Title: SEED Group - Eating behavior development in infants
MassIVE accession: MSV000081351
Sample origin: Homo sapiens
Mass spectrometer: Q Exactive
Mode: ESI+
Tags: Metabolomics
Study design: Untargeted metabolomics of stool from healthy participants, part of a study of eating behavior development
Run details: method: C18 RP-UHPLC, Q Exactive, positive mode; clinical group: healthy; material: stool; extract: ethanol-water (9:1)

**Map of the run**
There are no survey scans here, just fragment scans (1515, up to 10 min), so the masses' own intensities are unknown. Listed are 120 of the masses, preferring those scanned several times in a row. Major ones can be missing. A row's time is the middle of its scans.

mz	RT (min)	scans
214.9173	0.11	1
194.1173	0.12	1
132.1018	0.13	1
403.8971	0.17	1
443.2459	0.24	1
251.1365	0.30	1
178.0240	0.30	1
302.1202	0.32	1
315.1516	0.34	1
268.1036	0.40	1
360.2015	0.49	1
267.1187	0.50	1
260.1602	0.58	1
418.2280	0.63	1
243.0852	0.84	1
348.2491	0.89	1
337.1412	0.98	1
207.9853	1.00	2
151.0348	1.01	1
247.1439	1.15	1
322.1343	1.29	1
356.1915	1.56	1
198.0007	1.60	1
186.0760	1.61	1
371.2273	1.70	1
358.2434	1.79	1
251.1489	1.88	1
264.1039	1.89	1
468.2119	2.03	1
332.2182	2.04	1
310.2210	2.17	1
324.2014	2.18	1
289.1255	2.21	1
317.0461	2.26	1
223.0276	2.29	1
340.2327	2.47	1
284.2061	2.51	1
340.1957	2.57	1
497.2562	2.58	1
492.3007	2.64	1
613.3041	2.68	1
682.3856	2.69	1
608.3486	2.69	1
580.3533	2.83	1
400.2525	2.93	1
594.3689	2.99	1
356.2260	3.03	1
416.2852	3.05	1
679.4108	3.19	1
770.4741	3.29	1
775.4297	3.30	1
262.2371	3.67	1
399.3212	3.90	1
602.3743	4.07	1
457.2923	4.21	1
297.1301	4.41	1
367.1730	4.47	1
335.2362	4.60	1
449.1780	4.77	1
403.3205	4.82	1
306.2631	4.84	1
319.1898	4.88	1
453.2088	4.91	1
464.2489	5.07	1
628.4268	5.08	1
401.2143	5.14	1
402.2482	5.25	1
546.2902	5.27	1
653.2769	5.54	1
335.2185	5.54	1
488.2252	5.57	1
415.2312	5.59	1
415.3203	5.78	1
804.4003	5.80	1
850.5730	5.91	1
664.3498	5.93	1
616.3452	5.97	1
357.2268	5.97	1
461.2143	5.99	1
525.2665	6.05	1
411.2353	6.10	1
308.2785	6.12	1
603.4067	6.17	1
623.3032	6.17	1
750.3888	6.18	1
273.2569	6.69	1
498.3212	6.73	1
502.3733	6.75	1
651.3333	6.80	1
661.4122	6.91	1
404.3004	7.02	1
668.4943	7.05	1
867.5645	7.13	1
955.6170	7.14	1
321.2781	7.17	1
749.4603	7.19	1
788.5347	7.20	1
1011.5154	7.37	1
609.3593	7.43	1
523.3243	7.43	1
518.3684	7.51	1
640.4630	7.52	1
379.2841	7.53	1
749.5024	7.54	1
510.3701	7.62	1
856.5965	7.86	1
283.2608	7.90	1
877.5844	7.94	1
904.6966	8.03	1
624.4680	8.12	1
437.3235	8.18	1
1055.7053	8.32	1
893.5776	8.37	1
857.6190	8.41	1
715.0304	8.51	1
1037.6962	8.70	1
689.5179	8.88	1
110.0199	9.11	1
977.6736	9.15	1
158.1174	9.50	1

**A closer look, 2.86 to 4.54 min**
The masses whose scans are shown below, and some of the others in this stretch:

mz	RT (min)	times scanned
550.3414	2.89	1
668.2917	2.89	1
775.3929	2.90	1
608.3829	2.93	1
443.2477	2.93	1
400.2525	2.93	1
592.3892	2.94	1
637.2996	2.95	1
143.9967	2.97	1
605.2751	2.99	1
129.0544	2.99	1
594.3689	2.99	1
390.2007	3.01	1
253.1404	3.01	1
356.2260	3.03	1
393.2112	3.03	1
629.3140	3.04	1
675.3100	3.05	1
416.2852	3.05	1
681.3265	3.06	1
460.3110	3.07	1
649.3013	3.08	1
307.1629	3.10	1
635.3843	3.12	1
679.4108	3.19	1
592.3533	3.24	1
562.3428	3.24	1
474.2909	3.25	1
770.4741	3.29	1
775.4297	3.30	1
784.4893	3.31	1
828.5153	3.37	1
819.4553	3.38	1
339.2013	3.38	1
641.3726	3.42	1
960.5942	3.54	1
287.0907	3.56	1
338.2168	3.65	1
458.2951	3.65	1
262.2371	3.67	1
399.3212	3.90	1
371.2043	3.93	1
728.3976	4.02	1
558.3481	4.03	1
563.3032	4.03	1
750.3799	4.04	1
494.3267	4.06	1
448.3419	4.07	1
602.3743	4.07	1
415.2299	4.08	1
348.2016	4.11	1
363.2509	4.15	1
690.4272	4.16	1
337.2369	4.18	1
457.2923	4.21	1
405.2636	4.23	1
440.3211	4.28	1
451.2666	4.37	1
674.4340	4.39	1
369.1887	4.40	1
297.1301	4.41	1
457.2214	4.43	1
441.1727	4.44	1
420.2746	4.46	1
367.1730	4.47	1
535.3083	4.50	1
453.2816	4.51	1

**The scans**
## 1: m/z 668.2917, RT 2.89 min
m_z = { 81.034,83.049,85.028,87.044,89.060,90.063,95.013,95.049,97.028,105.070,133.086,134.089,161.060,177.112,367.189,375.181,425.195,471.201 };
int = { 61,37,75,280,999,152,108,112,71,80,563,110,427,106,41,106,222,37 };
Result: Ion formula probably C32H46NO14+.
Fragment ions:
81.034 C5H5O+
85.028 C4H5O2+
87.044 C4H7O2+
89.060 C4H9O2+
95.013 C5H3O2+
95.049 C6H7O+
97.028 C5H5O2+
105.070 C8H9+
161.060 C10H9O2+
177.112 C8H17O4+
367.189 C23H27O4+
375.181 C21H27O6+
425.195 C25H29O6+
Chance of each structure for C32H42O14 [M+NH4]+:
CC1(C)OC2CC(=O)OCC23C1CC(=O)C1(C)C3CCC(C)(C(OC2OC(CO)C(O)C(O)C2O)c2ccoc2)C12OC2C(=O)O: 0.38
Ichangin 4-glucoside, CC(C)(O)C1CC(=O)C2(C)C(CCC3(C)C(c4ccoc4)OC(=O)C4OC432)C12COC(=O)CC2OC1OC(CO)C(O)C(O)C1O: 0.04
not listed: 0.58

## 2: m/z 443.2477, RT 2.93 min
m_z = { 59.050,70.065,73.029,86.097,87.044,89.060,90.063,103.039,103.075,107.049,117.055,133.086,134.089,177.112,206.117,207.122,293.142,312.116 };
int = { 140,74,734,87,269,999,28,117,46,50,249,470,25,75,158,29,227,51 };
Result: Ion C19H39O11+, likely [M+H]+ of C19H38O11; structure open.
Fragment ions:
59.050 C3H7O+
73.029 C3H5O2+
87.044 C4H7O2+
89.060 C4H9O2+
103.039 C4H7O3+
103.075 C5H11O2+
107.049 C7H7O+
117.055 C5H9O3+
177.112 C8H17O4+
Chance of each structure for C19H38O11 [M+H]+:
O=COCCOCCOCCOCCOCCOCCOCCOCCOCCO (in silico): 0.17
O=C(O)CCOCCOCCOCCOCCOCCOCCOCCOCCO: 0.05
not listed: 0.78

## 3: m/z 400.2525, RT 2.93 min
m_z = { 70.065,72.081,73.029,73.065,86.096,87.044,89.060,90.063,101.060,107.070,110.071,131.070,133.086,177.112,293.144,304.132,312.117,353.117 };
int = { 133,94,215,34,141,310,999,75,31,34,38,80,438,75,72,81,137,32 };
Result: Ion C17H38NO9+, likely [M+NH4]+ of C17H34O9; structure open. A better scan would help confirm this.
Fragment ions:
73.029 C3H5O2+
87.044 C4H7O2+
89.060 C4H9O2+
131.070 C6H11O3+
177.112 C8H17O4+
Chance of each structure for C17H34O9 [M+NH4]+:
COCCOCCOCCOCCOCCOCCOCCC(=O)OC: 0.29
not listed: 0.71

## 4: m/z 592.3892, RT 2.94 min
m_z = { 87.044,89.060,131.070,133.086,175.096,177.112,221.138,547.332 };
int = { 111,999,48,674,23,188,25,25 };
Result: Ion C26H58NO13+, likely [M+NH4]+ of C26H54O13; structure open. Class: Organooxygen compounds.
Fragment ions:
87.044 C4H7O2+
89.060 C4H9O2+
131.070 C6H11O3+
177.112 C8H17O4+
Chance of each structure for C26H54O13 [M+NH4]+:
CCOCCOCCOCCOCCOCCOCCOCCOCCOCCOCCOCCOCCO: 0.43
OCCOCCOCCOCCOCCOCCCCOCCOCCOCCOCCOCCOCCO: 0.05
not listed: 0.52

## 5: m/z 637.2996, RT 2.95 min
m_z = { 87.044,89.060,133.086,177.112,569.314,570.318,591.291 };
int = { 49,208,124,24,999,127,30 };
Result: By mass alone: 89.060 C4H9O2+. Possible markers: 89.060 (polyethylene glycol unit). No formula scored well. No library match.

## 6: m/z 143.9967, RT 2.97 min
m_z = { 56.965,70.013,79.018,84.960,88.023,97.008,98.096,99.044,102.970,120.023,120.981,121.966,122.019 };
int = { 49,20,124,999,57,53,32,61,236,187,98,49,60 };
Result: Reads as inorganic or metal-containing ion.

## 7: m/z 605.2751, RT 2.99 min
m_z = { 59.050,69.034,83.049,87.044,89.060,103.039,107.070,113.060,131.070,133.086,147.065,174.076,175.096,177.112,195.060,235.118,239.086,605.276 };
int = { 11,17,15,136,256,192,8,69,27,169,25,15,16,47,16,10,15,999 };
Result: Tentative formulas, best first: C23H45N2O16+ 0.61. Assuming C23H45N2O16+: peaks explained: 195.060 C5H11N2O6+, 177.112 C8H17O4+, 175.096 C8H15O4+, 174.076 C7H12NO4+, 147.065 C6H11O4+, 131.070 C6H11O3+, 113.060 C6H9O2+, 103.039 C4H7O3+, 89.060 C4H9O2+, 87.044 C4H7O2+, 83.049 C5H7O+, 69.034 C4H5O+, 59.050 C3H7O+. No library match.

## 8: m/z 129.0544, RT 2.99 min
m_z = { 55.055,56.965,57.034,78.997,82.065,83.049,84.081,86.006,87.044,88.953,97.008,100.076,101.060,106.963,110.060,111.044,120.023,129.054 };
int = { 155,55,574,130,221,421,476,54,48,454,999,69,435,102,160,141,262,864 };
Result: Mass differences fit H2O to 111.044, CO to 101.060, CH2O2 to 83.049, C2H2O3 to 55.055. By mass alone: 111.044 C6H7O2+, 101.060 C5H9O2+, 83.049 C5H7O+, 57.034 C3H5O+, 55.055 C4H7+. No formula scored well. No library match.

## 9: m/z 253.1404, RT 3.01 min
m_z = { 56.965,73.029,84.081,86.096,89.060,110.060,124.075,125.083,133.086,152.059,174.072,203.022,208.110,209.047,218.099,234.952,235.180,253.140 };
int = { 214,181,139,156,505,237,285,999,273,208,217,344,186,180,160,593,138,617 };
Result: By mass alone: 89.060 C4H9O2+, 86.096 C5H12N+, 84.081 C5H10N+, 73.029 C3H5O2+. Possible markers: 89.060 (polyethylene glycol unit), 86.096 (leucine or isoleucine immonium). No formula scored well. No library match.

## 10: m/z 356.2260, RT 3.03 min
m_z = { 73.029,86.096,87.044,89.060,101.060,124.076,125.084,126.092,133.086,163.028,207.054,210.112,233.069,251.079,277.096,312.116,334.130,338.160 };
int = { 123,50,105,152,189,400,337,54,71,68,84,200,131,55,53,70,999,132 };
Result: By mass alone: 126.092 C7H12NO+, 124.076 C7H10NO+, 101.060 C5H9O2+, 89.060 C4H9O2+, 87.044 C4H7O2+, 86.096 C5H12N+, 73.029 C3H5O2+. Possible markers: 89.060 (polyethylene glycol unit). No formula scored well. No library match.

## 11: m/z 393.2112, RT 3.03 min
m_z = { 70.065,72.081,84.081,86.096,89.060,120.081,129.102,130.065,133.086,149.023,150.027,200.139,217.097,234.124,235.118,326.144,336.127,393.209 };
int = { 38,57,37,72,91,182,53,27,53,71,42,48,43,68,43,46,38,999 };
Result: By mass alone: 130.065 C9H8N+, 120.081 C8H10N+, 89.060 C4H9O2+, 86.096 C5H12N+, 84.081 C5H10N+, 72.081 C4H10N+, 70.065 C4H8N+. Possible markers: 120.081 (phenylalanine immonium), 89.060 (polyethylene glycol unit), 86.096 (leucine or isoleucine immonium). No formula scored well. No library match.

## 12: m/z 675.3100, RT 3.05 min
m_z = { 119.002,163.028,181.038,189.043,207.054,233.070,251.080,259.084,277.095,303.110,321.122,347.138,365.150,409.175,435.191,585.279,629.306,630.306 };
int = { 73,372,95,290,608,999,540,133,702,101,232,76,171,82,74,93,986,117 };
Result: Mass differences fit CH2O2 to 629.306. No formula scored well. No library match.

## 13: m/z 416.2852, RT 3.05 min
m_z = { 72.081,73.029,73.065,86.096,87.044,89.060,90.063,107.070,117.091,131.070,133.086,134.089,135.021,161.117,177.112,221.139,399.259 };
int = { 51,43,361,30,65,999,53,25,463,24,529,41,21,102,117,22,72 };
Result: [M+NH4]+ of C18H38O9, probably 3,6,9,12,15,18,21,24-octaoxahexacosan-1-ol, CCOCCOCCOCCOCCOCCOCCOCCOCCO. Class: Organooxygen compounds.
Fragment ions:
73.029 C3H5O2+
73.065 C4H9O+
87.044 C4H7O2+
89.060 C4H9O2+
117.091 C6H13O2+
161.117 C8H17O3+
177.112 C8H17O4+
399.259 C18H39O9+ (NH3 lost)
Chance of each structure for C18H38O9 [M+NH4]+:
3,6,9,12,15,18,21,24-octaoxahexacosan-1-ol, CCOCCOCCOCCOCCOCCOCCOCCOCCO: 0.74
not listed: 0.26

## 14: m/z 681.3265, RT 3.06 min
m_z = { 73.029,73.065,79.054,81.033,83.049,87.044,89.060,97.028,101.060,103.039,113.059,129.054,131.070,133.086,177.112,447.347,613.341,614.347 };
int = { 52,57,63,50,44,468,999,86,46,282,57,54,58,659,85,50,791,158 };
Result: By mass alone: 131.070 C6H11O3+, 103.039 C4H7O3+, 97.028 C5H5O2+, 89.060 C4H9O2+, 87.044 C4H7O2+, 79.054 C6H7+, 73.065 C4H9O+, 73.029 C3H5O2+. Possible markers: 89.060 (polyethylene glycol unit). No formula scored well. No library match.

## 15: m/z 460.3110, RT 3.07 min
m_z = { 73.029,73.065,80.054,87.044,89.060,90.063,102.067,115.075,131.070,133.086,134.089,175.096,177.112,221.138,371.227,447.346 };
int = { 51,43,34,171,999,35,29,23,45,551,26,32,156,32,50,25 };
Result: Ion C20H46NO10+, likely [M+NH4]+ of C20H42O10; structure open.
Fragment ions:
73.029 C3H5O2+
73.065 C4H9O+
87.044 C4H7O2+
89.060 C4H9O2+
131.070 C6H11O3+
177.112 C8H17O4+
371.227 C16H35O9+ (C4H11NO lost)
Chance of each structure for C20H42O10 [M+NH4]+:
PEG-10EO, CCOCCOCCOCCOCCOCCOCCOCCOCCOCCO: 0.49
not listed: 0.51

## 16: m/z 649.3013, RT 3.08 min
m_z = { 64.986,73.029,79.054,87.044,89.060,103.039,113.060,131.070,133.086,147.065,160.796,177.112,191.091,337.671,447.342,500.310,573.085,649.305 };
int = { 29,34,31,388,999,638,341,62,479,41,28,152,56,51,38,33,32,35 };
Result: Tentative formulas, best first: C37H45O10+ 0.52. If right, neutral C37H44O10, [M+H]+. Assuming C37H45O10+: fragment formulas: 191.091 C8H15O5+, 147.065 C6H11O4+, 131.070 C6H11O3+, 113.060 C6H9O2+, 103.039 C4H7O3+, 87.044 C4H7O2+. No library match.

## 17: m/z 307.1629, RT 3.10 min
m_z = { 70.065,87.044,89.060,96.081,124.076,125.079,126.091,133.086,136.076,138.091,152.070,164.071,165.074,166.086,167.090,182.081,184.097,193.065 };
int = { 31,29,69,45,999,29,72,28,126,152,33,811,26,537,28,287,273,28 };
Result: Ion formula probably C14H24N2NaO4+. This ion alone may not settle the call.
Fragment ions:
96.081 C6H10N+
124.076 C7H10NO+
126.091 C7H12NO+
136.076 C8H10NO+
138.091 C8H12NO+
164.071 C9H10NO2+
166.086 C9H12NO2+
182.081 C9H12NO3+
184.097 C9H14NO3+

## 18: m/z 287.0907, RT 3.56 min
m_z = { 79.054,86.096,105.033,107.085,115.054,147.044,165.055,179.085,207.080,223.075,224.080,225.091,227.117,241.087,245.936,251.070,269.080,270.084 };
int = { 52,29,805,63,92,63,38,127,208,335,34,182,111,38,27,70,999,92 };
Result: Ion C16H15O5+, likely [M+H]+ of C16H14O5; structure open.
Fragment ions:
79.054 C6H7+
105.033 C7H5O+
107.085 C8H11+
115.054 C9H7+
147.044 C9H7O2+
179.085 C14H11+
207.080 C15H11O+ (CH4O4 lost)
223.075 C15H11O2+ (CH2O2 + H2O lost)
225.091 C15H13O2+ (CH2O3 lost)
251.070 C16H11O3+ (2 H2O lost)
269.080 C16H13O4+ (H2O lost)

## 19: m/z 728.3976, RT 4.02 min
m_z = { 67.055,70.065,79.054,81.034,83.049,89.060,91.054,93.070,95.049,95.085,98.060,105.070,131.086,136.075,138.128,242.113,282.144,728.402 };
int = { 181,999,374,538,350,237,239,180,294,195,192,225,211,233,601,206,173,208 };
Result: Ion formula probably C36H54N7O9+.
Fragment ions:
67.055 C5H7+
70.065 C4H8N+
79.054 C6H7+
81.034 C5H5O+
83.049 C5H7O+
91.054 C7H7+
93.070 C7H9+
95.049 C6H7O+
95.085 C7H11+
98.060 C5H8NO+
105.070 C8H9+
131.086 C10H11+
136.075 C8H10NO+
138.128 C9H16N+
242.113 C10H16N3O4+
282.144 C13H20N3O4+
728.402 precursor

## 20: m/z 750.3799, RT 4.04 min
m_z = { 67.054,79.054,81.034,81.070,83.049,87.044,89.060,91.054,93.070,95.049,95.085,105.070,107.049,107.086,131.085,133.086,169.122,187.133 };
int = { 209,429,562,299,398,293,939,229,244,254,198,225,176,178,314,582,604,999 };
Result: By mass alone: 131.085 C10H11+, 107.086 C8H11+, 105.070 C8H9+, 95.085 C7H11+, 95.049 C6H7O+, 93.070 C7H9+, 91.054 C7H7+, 89.060 C4H9O2+, 87.044 C4H7O2+, 83.049 C5H7O+, 81.070 C6H9+, 81.034 C5H5O+, 79.054 C6H7+, 67.054 C5H7+. Possible markers: 91.054 (benzyl or tropylium), 89.060 (polyethylene glycol unit). No formula scored well. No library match.

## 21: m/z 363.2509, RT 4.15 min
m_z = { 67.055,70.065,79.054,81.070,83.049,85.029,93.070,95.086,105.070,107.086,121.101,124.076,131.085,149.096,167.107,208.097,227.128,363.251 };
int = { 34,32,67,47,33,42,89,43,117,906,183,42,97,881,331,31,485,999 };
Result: By mass alone: 149.096 C10H13O+, 131.085 C10H11+, 121.101 C9H13+, 107.086 C8H11+, 105.070 C8H9+, 93.070 C7H9+, 81.070 C6H9+, 79.054 C6H7+. Tentative formulas, best first: C22H35O4+ 0.28. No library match. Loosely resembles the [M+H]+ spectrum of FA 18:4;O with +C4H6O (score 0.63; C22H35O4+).

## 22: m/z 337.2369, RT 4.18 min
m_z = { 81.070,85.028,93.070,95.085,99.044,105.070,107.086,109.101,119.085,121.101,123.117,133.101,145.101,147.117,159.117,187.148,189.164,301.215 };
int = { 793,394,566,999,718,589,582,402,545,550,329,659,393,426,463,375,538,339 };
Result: Composition C20H33O4+; not identified further.
Fragment ions:
81.070 C6H9+
85.028 C4H5O2+
93.070 C7H9+
95.085 C7H11+
99.044 C5H7O2+
105.070 C8H9+
107.086 C8H11+
109.101 C8H13+
119.085 C9H11+
121.101 C9H13+
123.117 C9H15+
145.101 C11H13+
147.117 C11H15+
159.117 C12H15+
187.148 C14H19+
189.164 C14H21+
301.215 C20H29O2+ (2 H2O lost)

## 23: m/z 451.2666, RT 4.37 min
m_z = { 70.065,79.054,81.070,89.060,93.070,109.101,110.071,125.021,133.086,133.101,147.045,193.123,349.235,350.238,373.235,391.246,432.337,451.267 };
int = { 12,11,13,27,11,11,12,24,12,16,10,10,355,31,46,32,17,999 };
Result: Ion C23H40NaO7+, likely [M+Na]+ of C23H40O7; structure open.
Fragment ions:
89.060 C4H9O2+
125.021 C4H6NaO3+
349.235 C19H34NaO4+
373.235 C21H34NaO4+ (C2H6O3 lost)
391.246 C21H36NaO5+ (C2H4O2 lost)
451.267 precursor

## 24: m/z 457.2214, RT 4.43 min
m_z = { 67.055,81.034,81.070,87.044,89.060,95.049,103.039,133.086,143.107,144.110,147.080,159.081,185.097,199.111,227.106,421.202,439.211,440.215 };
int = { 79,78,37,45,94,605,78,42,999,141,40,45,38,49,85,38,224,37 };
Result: Ion formula probably C26H33O7+.
Fragment ions:
67.055 C5H7+
81.034 C5H5O+
87.044 C4H7O2+
95.049 C6H7O+
103.039 C4H7O3+
143.107 C8H15O2+
159.081 C11H11O+
199.111 C14H15O+
227.106 C15H15O2+
439.211 C26H31O6+ (H2O lost)

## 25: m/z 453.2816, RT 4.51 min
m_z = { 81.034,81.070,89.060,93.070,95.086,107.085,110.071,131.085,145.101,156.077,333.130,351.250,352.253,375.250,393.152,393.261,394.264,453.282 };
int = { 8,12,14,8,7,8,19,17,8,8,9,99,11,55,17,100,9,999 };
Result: Ion C23H42NaO7+, likely [M+Na]+ of C23H42O7; structure open.
Fragment ions:
81.034 C5H5O+
81.070 C6H9+
89.060 C4H9O2+
93.070 C7H9+
95.086 C7H11+
107.085 C8H11+
131.085 C10H11+
145.101 C11H13+
351.250 C19H36NaO4+
375.250 C21H36NaO4+ (C2H6O3 lost)
393.261 C21H38NaO5+ (C2H4O2 lost)
453.282 precursor

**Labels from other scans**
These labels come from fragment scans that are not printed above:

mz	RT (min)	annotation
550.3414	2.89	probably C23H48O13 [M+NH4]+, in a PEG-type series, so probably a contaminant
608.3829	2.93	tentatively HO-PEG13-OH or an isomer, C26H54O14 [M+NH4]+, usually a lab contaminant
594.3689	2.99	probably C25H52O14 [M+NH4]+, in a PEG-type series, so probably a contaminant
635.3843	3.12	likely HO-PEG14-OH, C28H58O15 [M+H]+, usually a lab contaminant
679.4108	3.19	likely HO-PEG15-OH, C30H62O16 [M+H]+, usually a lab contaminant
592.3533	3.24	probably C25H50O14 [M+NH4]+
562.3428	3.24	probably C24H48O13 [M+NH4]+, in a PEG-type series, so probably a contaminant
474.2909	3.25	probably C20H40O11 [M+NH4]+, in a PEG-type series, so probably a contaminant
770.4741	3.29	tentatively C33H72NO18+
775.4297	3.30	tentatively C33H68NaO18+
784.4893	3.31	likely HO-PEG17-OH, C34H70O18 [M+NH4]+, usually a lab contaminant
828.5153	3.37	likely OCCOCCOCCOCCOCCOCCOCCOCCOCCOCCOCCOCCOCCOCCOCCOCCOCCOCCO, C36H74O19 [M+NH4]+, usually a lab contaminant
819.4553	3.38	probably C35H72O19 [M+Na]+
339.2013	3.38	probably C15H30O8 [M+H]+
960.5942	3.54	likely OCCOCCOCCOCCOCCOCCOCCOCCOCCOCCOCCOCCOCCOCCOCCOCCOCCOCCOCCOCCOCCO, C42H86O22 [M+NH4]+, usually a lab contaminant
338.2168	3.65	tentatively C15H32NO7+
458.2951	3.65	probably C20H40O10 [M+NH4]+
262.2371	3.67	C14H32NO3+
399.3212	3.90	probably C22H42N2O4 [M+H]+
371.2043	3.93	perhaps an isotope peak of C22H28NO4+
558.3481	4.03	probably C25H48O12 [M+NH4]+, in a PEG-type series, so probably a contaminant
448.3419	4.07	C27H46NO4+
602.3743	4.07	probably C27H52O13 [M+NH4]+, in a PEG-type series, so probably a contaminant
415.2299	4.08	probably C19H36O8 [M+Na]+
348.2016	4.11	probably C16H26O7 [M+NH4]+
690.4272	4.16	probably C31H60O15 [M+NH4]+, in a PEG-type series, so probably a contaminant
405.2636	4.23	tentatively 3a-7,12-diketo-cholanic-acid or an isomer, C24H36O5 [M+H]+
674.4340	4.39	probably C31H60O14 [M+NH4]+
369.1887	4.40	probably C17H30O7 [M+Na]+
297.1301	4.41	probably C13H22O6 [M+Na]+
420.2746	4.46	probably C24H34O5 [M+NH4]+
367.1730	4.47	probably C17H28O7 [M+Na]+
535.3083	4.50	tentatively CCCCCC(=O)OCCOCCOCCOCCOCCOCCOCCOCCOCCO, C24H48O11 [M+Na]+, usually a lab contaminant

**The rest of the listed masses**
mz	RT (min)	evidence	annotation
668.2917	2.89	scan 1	tentatively C32H46NO14+
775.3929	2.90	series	probably a PEG-type polymer or detergent, in a series 44.026 Da apart in neutral mass
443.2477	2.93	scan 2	probably C19H38O11 [M+H]+
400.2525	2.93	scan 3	probably C17H34O9 [M+NH4]+
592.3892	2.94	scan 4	probably C26H54O13 [M+NH4]+, in a PEG-type series, so probably a contaminant
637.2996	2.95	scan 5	unknown
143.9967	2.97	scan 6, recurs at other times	probably an inorganic or metal-containing ion (perhaps background, or a peak's tail)
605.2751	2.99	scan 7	unknown
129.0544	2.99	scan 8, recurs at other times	unknown (perhaps background, or a peak's tail)
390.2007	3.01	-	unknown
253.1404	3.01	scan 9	unknown
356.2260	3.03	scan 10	unknown
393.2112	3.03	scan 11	unknown
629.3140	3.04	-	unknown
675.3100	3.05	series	probably a PEG-type polymer or detergent, in a series 44.026 Da apart in neutral mass
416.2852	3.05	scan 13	likely 3,6,9,12,15,18,21,24-octaoxahexacosan-1-ol, C18H38O9 [M+NH4]+, usually a lab contaminant
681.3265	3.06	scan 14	unknown
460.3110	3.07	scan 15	probably C20H42O10 [M+NH4]+, in a PEG-type series, so probably a contaminant
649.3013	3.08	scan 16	unknown
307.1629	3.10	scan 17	tentatively C14H24N2NaO4+
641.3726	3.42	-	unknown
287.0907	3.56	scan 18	probably C16H14O5 [M+H]+
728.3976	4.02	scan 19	tentatively C36H54N7O9+
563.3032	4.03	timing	probably [M+Na]+ of the molecule that gives 558.3481 (C25H48O12), in a PEG-type series, so probably a contaminant
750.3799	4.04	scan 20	unknown
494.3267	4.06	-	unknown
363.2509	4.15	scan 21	unknown
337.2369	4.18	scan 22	C20H33O4+
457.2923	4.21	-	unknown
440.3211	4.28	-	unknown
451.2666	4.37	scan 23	probably C23H40O7 [M+Na]+
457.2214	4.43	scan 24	tentatively C26H33O7+
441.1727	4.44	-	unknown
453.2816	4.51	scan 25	probably C23H42O7 [M+Na]+

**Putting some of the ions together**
- At 4.03 min, 2 masses probably come from one molecule, C25H48O12, in a PEG-type series, so probably a contaminant: 558.3481 [M+NH4]+ and 563.3032 [M+Na]+.